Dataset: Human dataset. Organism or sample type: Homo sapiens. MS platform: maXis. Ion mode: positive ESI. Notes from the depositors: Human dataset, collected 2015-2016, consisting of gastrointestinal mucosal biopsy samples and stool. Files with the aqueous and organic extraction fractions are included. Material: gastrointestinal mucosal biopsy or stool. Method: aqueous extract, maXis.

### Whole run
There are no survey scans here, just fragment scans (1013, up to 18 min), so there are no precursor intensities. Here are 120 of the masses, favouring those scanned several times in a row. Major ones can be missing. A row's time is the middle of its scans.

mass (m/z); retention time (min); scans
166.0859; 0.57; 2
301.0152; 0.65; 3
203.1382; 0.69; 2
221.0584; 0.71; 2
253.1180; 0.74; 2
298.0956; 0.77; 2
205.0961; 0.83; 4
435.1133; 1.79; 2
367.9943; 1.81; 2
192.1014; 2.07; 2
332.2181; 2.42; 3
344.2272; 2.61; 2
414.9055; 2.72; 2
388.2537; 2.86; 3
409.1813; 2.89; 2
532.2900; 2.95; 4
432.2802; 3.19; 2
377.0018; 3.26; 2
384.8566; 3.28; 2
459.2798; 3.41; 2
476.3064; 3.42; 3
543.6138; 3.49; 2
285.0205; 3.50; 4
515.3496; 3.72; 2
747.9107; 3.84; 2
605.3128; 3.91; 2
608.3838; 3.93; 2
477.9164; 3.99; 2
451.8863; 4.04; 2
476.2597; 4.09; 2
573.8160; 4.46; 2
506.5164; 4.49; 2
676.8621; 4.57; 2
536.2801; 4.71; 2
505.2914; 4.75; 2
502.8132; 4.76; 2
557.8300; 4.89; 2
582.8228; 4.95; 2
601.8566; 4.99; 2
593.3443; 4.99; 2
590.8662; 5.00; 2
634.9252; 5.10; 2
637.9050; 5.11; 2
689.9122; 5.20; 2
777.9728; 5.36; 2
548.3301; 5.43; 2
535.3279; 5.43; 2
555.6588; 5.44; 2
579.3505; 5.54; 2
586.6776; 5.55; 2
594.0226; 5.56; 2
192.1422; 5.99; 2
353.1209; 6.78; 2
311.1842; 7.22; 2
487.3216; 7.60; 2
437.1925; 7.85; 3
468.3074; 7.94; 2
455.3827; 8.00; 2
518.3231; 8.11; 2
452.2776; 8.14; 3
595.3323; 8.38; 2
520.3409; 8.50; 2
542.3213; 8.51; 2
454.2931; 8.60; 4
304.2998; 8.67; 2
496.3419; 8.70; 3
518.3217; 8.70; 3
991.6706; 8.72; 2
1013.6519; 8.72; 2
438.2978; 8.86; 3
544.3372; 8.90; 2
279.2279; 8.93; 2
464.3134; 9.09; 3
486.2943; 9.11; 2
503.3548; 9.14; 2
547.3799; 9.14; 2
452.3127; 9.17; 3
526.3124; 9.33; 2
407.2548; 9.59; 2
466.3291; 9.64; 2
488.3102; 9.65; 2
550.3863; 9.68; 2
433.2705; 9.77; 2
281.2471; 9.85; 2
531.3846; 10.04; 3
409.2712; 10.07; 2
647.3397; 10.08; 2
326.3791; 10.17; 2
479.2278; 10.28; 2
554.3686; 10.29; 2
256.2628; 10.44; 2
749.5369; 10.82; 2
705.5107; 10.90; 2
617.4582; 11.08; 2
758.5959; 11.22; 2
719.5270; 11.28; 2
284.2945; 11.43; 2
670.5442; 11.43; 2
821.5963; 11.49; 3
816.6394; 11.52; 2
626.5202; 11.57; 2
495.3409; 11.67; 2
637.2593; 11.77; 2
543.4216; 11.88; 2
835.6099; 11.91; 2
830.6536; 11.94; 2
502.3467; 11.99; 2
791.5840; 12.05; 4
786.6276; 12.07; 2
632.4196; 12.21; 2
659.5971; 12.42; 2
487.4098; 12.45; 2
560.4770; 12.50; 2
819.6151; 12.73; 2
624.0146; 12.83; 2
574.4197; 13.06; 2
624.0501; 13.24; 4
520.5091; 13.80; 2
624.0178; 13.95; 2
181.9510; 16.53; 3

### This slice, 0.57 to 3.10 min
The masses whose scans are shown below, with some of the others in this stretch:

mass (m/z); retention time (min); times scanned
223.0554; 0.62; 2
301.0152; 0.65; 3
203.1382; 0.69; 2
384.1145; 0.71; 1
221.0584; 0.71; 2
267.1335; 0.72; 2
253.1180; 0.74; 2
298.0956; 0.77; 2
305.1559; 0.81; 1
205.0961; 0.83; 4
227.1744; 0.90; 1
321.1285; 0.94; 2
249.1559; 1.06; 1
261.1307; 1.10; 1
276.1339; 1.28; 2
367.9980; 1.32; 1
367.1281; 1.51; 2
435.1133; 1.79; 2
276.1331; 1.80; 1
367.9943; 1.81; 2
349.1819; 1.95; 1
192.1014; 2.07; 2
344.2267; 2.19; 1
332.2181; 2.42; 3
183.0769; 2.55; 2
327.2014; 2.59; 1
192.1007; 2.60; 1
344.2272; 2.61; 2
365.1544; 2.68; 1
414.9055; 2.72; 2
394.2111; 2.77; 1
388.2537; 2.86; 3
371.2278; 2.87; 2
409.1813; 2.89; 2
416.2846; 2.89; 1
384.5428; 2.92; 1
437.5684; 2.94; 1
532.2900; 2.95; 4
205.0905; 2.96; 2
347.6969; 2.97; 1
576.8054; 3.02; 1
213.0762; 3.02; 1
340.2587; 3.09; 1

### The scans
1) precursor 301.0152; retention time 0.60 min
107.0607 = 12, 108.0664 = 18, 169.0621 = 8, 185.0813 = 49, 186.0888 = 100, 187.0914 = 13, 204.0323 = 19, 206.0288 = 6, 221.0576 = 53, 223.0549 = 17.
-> Mass differences fit SO3 to 221.0576. Formula candidates: C10H10ClN4O3S+ 0.10.

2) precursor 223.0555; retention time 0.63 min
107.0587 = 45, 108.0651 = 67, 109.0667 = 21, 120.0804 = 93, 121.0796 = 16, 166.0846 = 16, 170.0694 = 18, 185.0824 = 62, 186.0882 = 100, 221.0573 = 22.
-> Fragments with one fitting formula: 108.0651 C3H10NO3+.

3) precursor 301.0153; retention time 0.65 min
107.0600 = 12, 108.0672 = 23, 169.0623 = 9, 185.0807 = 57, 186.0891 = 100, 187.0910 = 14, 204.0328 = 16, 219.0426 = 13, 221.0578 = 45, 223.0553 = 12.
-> Mass differences fit SO3 to 221.0578. Formula candidates: C10H10ClN4O3S+ 0.28.

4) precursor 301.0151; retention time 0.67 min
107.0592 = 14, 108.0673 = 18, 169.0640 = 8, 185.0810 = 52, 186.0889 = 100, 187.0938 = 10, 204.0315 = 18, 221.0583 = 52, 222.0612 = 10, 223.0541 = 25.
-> Mass differences fit SO3 to 221.0583. Formula candidates: C10H10ClN4O3S+ 0.18.

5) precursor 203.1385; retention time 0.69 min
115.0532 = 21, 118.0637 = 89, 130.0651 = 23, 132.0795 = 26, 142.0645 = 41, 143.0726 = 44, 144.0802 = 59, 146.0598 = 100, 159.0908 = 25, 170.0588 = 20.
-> The ion is C9H19N2O3+. Much of the strong signal is not assigned to this ion.

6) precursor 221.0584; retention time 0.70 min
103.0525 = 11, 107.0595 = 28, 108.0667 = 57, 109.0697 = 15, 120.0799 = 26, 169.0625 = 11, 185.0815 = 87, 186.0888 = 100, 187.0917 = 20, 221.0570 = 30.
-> The ion is C10H10ClN4+. This scan alone may not settle the call. Confidence 0.96.
Peak formulas, by exact mass: m/z 107.0595 C6H7N2+; m/z 120.0799 C8H10N+; m/z 185.0815 C10H9N4+ loss of HCl; m/z 221.0570 precursor

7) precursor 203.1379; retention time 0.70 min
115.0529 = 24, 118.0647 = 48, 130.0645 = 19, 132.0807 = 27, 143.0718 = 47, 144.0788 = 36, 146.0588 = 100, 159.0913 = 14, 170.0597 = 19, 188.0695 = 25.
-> The ion is C9H19N2O3+. Much of the strong signal is not assigned to this ion.

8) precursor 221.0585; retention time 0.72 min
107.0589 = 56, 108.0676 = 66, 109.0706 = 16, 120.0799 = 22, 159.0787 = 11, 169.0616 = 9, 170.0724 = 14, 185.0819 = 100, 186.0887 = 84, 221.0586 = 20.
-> C10H10ClN4+; most likely C10H9ClN4 as [M+H]+. No structure assigned. Confidence 0.77.
Peak formulas, by exact mass: m/z 107.0589 C6H7N2+; m/z 120.0799 C8H10N+; m/z 185.0819 C10H9N4+ loss of HCl; m/z 221.0586 precursor
Chance of each structure for C10H9ClN4 [M+H]+: 4-N-(6-chloropyridazin-3-yl)benzene-1,4-diamine, Nc1ccc(Nc2ccc(Cl)nn2)cc1 (22%); not listed (78%)

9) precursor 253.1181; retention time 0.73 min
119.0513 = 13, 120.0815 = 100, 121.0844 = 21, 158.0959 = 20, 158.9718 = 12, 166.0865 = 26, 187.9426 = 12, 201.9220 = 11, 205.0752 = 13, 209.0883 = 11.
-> Tentative composition C12H17N2O4+.

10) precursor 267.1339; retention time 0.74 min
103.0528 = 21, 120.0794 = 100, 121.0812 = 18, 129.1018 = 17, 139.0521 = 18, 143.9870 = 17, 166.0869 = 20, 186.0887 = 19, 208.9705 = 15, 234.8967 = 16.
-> Formula candidates: C13H19N2O4+ 0.09.

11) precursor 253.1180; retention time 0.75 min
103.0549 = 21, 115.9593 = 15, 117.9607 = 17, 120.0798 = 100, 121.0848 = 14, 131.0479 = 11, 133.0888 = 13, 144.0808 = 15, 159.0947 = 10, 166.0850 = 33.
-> C12H17N2O4+; most likely C12H16N2O4 as [M+H]+. No structure assigned. Confidence 0.78. Likely class: Carboxylic acids and derivatives.
Peak formulas, by exact mass: m/z 103.0549 C8H7+; m/z 120.0798 C8H10N+; m/z 131.0479 C9H7O+; m/z 144.0808 C10H10N+; m/z 166.0850 C9H12NO2+ loss of C3H5NO2

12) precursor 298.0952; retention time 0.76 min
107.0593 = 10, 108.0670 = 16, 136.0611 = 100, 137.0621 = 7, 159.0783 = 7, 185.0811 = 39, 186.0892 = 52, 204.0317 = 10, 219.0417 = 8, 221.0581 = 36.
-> Tentative composition C11H16N5O3S+. This scan alone may not settle the call. Confidence 0.67.
Peak formulas, by exact mass: m/z 107.0593 C6H7N2+; m/z 136.0611 C5H6N5+; m/z 185.0811 C10H9N4+; m/z 204.0317 C8H6N5S+

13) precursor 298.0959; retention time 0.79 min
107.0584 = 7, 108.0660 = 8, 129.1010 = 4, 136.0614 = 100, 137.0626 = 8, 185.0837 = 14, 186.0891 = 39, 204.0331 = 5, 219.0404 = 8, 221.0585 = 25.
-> Tentative composition C11H16N5O3S+. This scan alone may not settle the call. Confidence 0.68.
Peak formulas, by exact mass: m/z 108.0660 C3H10NO3+; m/z 129.1010 C6H13N2O+; m/z 136.0614 C5H6N5+; m/z 185.0837 C7H13N4S+; m/z 204.0331 C8H6N5S+

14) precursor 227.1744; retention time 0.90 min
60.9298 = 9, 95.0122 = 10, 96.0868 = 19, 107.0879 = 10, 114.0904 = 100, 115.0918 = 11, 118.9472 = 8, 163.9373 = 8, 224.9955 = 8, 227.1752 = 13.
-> Tentative composition C12H23N2O2+. Confidence 0.56.
Peak formulas, by exact mass: m/z 95.0122 C5H3O2+; m/z 114.0904 C6H12NO+; m/z 227.1752 precursor

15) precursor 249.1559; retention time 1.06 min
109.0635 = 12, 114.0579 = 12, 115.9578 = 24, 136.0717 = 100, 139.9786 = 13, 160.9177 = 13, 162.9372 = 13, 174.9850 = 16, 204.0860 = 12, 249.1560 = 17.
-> Tentative composition C12H22N2NaO2+. This scan alone may not settle the call.

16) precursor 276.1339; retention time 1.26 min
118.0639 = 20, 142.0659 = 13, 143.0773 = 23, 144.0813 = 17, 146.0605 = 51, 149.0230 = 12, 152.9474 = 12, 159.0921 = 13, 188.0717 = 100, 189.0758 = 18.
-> C14H18N3O3+; most likely C14H17N3O3 as [M+H]+. No structure assigned.

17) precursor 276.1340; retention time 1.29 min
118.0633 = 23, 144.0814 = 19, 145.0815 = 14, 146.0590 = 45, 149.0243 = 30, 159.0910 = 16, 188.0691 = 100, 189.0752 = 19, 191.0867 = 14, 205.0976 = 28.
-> Tentative composition C14H18N3O3+. Confidence 0.66. Likely class: Carboxylic acids and derivatives.
Peak formulas, by exact mass: m/z 144.0814 C10H10N+; m/z 146.0590 C9H8NO+; m/z 159.0910 C10H11N2+; m/z 188.0691 C11H10NO2+ loss of C3H8N2O; m/z 205.0976 C11H13N2O2+ loss of C3H5NO
Chance of each structure for C14H17N3O3 [M+H]+: Alanyl-tryptophan, CC(N)C(=O)NC(Cc1c[nH]c2ccccc12)C(=O)O (37%); 2-(3-aminopropanoylamino)-3-(1H-indol-3-yl)propanoic acid, NCCC(=O)NC(Cc1c[nH]c2ccccc12)C(=O)O (in silico) (4%); tryptophylalanine, CC(NC(=O)C(N)Cc1c[nH]c2ccccc12)C(=O)O (3%); not listed (56%)

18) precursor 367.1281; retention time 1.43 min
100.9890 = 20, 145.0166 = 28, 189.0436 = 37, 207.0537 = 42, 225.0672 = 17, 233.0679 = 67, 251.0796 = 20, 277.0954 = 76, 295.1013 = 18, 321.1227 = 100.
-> Tentative composition C20H19N2O5+. Confidence 0.54.
Peak formulas, by exact mass: m/z 207.0537 C13H7N2O+; m/z 251.0796 C15H11N2O2+; m/z 277.0954 C17H13N2O2+ loss of C3H6O3; m/z 321.1227 C19H17N2O3+ loss of CH2O2

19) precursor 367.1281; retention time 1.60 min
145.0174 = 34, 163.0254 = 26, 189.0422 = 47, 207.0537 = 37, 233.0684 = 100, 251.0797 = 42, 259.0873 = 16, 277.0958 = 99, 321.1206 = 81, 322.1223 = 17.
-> Mass differences fit CH2O2 to 321.1206.

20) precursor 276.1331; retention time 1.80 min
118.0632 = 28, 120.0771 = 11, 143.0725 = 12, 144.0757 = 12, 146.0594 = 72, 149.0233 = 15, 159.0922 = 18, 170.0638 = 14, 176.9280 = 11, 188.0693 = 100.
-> Tentative composition C14H18N3O3+. Confidence 0.59.
Peak formulas, by exact mass: m/z 120.0771 C3H10N3O2+; m/z 144.0757 C5H10N3O2+; m/z 146.0594 C9H8NO+; m/z 149.0233 C8H5O3+; m/z 159.0922 C10H11N2+; m/z 188.0693 C11H10NO2+ loss of C3H8N2O

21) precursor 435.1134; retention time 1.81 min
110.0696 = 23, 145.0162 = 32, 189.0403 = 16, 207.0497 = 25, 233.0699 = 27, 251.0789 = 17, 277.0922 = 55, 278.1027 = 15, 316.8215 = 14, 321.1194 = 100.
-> Formula candidates: C18H19N4O9+ 0.20.

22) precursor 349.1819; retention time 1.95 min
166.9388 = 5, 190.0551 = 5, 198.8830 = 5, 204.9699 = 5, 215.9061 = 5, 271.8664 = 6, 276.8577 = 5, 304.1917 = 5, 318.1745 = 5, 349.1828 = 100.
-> Tentative composition C14H30NaO8+. Another ion of the same compound would help confirm this.

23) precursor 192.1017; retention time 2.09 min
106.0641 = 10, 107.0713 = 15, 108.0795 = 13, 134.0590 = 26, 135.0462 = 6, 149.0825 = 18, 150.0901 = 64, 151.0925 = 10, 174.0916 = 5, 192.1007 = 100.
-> The ion is C11H14NO2+. Confidence 1.00. Likely class: Pyridines and derivatives.
Peak formulas, by exact mass: m/z 106.0641 C7H8N+ loss of C4H6O2; m/z 108.0795 C7H10N+ loss of C4H4O2; m/z 134.0590 C8H8NO+ loss of C3H6O; m/z 150.0901 C9H12NO+ loss of C2H2O; m/z 174.0916 C11H12NO+ loss of H2O; m/z 192.1007 precursor

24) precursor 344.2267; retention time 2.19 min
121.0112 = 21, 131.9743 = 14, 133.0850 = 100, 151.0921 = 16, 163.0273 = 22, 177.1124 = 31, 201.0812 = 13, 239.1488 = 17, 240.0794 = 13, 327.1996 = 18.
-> Tentative composition C14H34NO8+. This scan alone may not settle the call.

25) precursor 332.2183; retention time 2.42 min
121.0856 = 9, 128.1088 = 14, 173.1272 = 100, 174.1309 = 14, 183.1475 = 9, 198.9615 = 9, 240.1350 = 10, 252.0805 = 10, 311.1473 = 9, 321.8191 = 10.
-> Tentative composition C15H30N3O5+. This spectrum alone may not be enough to confirm it. Confidence 0.54.
Peak formulas, by exact mass: m/z 121.0856 C5H13O3+; m/z 173.1272 C8H17N2O2+; m/z 183.1475 C10H19N2O+

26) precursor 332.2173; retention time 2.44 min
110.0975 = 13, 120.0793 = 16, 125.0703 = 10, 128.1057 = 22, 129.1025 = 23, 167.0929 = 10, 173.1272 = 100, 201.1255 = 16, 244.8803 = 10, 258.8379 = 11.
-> Tentative composition C15H30N3O5+. Confidence 0.55.
Peak formulas, by exact mass: m/z 120.0793 C8H10N+; m/z 125.0703 C6H9N2O+; m/z 128.1057 C7H14NO+; m/z 129.1025 C6H13N2O+; m/z 173.1272 C8H17N2O2+
Chance of each structure for C15H29N3O5 [M+H]+: Thr-Val-Leu, CC(C)CC(NC(=O)C(NC(=O)C(N)C(C)O)C(C)C)C(=O)O (16%); Ser-Leu-Leu, CC(C)CC(NC(=O)C(CC(C)C)NC(=O)C(N)CO)C(=O)O (7%); Ser-Ile-Ile, CCC(C)C(NC(=O)C(NC(=O)C(N)CO)C(C)CC)C(=O)O (4%); Ser-Ile-Leu, CCC(C)C(NC(=O)C(N)CO)C(=O)NC(CC(C)C)C(=O)O (4%); Thr-Val-Ile, CCC(C)C(NC(=O)C(NC(=O)C(N)C(C)O)C(C)C)C(=O)O (3%); not listed (66%)

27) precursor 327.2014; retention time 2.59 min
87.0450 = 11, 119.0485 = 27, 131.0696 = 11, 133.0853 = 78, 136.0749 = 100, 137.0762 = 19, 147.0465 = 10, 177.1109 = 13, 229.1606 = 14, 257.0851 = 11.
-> Tentative composition C14H31O8+. This scan alone may not settle the call. Much of the strong signal is not assigned to this ion.

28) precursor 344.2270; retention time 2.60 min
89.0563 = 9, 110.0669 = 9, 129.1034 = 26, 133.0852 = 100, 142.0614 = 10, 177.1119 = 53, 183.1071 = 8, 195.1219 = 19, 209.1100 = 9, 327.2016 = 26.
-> Tentatively heptaethylene glycol, OCCOCCOCCOCCOCCOCCOCCO (C14H30O8, [M+NH4]+). Confidence 0.58.
Peak formulas, by exact mass: m/z 133.0852 C6H13O3+; m/z 177.1119 C8H17O4+; m/z 195.1219 C8H19O5+; m/z 327.2016 C14H31O8+ loss of NH3
Chance of each structure for C14H30O8 [M+NH4]+: heptaethylene glycol, OCCOCCOCCOCCOCCOCCOCCO (58%); not listed (42%)

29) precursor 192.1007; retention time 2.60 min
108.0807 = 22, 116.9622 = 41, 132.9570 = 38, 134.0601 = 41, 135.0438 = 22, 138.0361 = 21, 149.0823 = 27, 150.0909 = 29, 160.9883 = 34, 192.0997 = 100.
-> Tentative composition C11H14NO2+. Much of the strong signal is not assigned to this ion.

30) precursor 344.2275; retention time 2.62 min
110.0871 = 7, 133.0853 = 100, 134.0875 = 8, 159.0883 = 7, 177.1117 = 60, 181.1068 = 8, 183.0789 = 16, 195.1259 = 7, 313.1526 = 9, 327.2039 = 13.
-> Tentatively heptaethylene glycol, OCCOCCOCCOCCOCCOCCOCCO (C14H30O8, [M+NH4]+). Confidence 0.58.
Peak formulas, by exact mass: m/z 133.0853 C6H13O3+; m/z 177.1117 C8H17O4+; m/z 181.1068 C7H17O5+
Chance of each structure for C14H30O8 [M+NH4]+: heptaethylene glycol, OCCOCCOCCOCCOCCOCCOCCO (58%); not listed (42%)

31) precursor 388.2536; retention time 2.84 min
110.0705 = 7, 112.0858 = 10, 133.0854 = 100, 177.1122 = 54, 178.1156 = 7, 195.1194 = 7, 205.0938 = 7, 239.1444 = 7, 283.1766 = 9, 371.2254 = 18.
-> Likely Octaethylene glycol, OCCOCCOCCOCCOCCOCCOCCOCCO (C16H34O9, [M+NH4]+). Confidence 0.85.
Peak formulas, by exact mass: m/z 133.0854 C6H13O3+ (*CCOCCOCCO); m/z 177.1122 C8H17O4+ (*CCOCCOCCOCCO); m/z 371.2254 C16H35O9+ loss of NH3
Chance of each structure for C16H34O9 [M+NH4]+: Octaethylene glycol, OCCOCCOCCOCCOCCOCCOCCOCCO (85%); not listed (15%)

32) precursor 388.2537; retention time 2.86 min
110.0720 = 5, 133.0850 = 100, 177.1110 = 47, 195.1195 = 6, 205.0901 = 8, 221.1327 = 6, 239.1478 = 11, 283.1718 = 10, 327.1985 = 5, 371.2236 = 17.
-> Likely Octaethylene glycol, OCCOCCOCCOCCOCCOCCOCCOCCO (C16H34O9, [M+NH4]+). Confidence 0.87. Likely class: Organooxygen compounds.
Peak formulas, by exact mass: m/z 133.0850 C6H13O3+ (*CCOCCOCCO); m/z 177.1110 C8H17O4+ (*CCOCCOCCOCCO); m/z 239.1478 C10H23O6+ (*OCCOCCOCCOCCOCCO); m/z 283.1718 C12H27O7+ (*OCCOCCOCCOCCOCCOCCO); m/z 327.1985 C14H31O8+ (*OCCOCCOCCOCCOCCOCCOCCO); m/z 371.2236 C16H35O9+ loss of NH3
Chance of each structure for C16H34O9 [M+NH4]+: Octaethylene glycol, OCCOCCOCCOCCOCCOCCOCCOCCO (87%); not listed (13%)

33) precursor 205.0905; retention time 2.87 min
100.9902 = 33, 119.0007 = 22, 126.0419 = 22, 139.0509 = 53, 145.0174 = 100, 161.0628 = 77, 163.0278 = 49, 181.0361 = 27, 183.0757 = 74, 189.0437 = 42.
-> Not annotated.

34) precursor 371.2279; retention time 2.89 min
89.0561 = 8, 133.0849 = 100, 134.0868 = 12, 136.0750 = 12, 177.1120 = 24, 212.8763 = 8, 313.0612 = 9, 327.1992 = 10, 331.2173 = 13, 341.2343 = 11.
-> Elutes with scan 31, and the two masses fit one molecule, C16H34O9, as [M+NH4]+ there and [M+H]+ here. The ion is then C16H35O9+.
Peak formulas, by exact mass: m/z 133.0849 C6H13O3+; m/z 177.1120 C8H17O4+; m/z 327.1992 C14H31O8+ loss of C2H4O

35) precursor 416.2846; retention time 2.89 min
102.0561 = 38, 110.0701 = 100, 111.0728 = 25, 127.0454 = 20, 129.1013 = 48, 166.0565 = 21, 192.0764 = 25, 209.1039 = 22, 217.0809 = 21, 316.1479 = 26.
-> No confident match or formula.

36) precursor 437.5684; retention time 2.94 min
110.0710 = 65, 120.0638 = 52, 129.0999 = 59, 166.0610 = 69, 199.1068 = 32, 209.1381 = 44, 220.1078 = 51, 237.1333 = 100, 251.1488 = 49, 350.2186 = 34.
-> Fragments with one fitting formula: 120.0638 C4H10NO3+.

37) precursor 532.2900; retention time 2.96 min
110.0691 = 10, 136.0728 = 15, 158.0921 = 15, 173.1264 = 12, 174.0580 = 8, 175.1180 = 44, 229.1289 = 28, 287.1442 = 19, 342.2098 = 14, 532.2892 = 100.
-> Tentative composition C22H42N7O6S+. Confidence 0.66.
Peak formulas, by exact mass: m/z 158.0921 C6H12N3O2+; m/z 174.0580 C7H12NO2S+; m/z 175.1180 C6H15N4O2+; m/z 229.1289 C9H17N4O3+; m/z 532.2892 precursor

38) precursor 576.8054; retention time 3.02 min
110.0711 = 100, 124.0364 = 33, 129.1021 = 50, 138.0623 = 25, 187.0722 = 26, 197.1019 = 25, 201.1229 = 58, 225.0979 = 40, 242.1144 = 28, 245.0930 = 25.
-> No annotation.

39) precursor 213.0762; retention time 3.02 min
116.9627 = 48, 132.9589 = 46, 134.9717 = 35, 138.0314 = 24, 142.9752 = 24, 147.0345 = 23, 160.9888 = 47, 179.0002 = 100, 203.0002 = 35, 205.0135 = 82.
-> Likely calcium adduct ion: CaC7H18O3Na+. This scan alone may not settle the call. Confidence 0.76.

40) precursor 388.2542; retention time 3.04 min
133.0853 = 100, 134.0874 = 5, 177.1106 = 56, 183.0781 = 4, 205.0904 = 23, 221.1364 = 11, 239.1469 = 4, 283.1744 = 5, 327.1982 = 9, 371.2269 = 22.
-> Tentatively Octaethylene glycol, OCCOCCOCCOCCOCCOCCOCCOCCO (C16H34O9, [M+NH4]+). Confidence 0.66.
Peak formulas, by exact mass: m/z 133.0853 C6H13O3+; m/z 177.1106 C8H17O4+; m/z 283.1744 C12H27O7+; m/z 327.1982 C14H31O8+ loss of C2H7NO; m/z 371.2269 C16H35O9+ loss of NH3
Chance of each structure for C16H34O9 [M+NH4]+: Octaethylene glycol, OCCOCCOCCOCCOCCOCCOCCOCCO (66%); not listed (34%)

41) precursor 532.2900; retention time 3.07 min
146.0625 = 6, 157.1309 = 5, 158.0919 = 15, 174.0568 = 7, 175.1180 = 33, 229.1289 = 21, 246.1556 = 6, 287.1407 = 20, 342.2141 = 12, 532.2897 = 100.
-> Tentative composition C22H42N7O6S+. Confidence 0.66.
Peak formulas, by exact mass: m/z 146.0625 C6H12NOS+; m/z 158.0919 C6H12N3O2+; m/z 174.0568 C7H12NO2S+; m/z 175.1180 C6H15N4O2+; m/z 229.1289 C9H17N4O3+; m/z 246.1556 C9H20N5O3+; m/z 532.2897 precursor

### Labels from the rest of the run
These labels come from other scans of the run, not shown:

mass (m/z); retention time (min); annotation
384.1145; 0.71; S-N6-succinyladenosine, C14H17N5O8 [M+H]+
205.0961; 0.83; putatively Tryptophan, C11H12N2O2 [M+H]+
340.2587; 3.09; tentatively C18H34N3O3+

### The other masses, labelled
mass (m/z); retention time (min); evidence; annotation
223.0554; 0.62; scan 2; no label
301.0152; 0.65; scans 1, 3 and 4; no label
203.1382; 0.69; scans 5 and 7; probably C9H19N2O3+ (the spectrum may be mixed)
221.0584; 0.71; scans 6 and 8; probably C10H9ClN4 [M+H]+
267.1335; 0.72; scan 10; no label
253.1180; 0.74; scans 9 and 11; probably C12H16N2O4 [M+H]+
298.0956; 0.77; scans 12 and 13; tentatively C11H16N5O3S+
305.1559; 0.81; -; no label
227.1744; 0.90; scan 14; tentatively C12H23N2O2+
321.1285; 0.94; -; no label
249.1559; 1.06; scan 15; tentatively C12H22N2NaO2+
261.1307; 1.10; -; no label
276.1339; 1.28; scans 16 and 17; probably C14H17N3O3 [M+H]+
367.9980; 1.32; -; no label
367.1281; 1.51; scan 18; tentatively C20H19N2O5+
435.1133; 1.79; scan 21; no label
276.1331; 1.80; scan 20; tentatively C14H18N3O3+
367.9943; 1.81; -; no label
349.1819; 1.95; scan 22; tentatively C14H30NaO8+
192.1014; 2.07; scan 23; C11H14NO2+
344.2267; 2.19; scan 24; tentatively C14H34NO8+
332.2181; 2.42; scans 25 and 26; tentatively C15H30N3O5+
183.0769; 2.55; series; likely an ethoxylated polymer, in a series with steps of C2H4O
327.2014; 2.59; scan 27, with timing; probably [M+H]+ of the molecule that gives 344.2272 (tentatively heptaethylene glycol), usually a lab contaminant
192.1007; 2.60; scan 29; tentatively C11H14NO2+ (the spectrum may be mixed)
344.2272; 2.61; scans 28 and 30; tentatively heptaethylene glycol, C14H30O8 [M+NH4]+, usually a lab contaminant
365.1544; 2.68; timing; probably [M+K]+ of the molecule that gives 344.2272 (tentatively heptaethylene glycol), usually a lab contaminant
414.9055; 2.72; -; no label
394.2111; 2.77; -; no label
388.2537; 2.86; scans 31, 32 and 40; likely Octaethylene glycol, C16H34O9 [M+NH4]+, usually a lab contaminant
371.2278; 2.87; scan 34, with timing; probably [M+H]+ of the molecule that gives 388.2537 (likely Octaethylene glycol), usually a lab contaminant
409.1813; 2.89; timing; probably [M+K]+ of the molecule that gives 388.2537 (likely Octaethylene glycol), usually a lab contaminant
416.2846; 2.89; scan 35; no label
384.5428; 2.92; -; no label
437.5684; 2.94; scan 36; no label
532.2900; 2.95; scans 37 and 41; tentatively C22H42N7O6S+
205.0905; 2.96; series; likely an ethoxylated polymer, in a series with steps of C2H4O
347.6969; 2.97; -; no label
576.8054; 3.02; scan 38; no label
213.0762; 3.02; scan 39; probably a calcium adduct ion

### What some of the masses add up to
- At 2.61 min, 3 masses probably come from one molecule, tentatively heptaethylene glycol (C14H30O8), usually a lab contaminant: 344.2272 [M+NH4]+, 327.2014 [M+H]+ and 365.1544 [M+K]+.
- At 2.86 min, 3 masses probably come from one molecule, likely Octaethylene glycol (C16H34O9), usually a lab contaminant: 388.2537 [M+NH4]+, 371.2278 [M+H]+ and 409.1813 [M+K]+.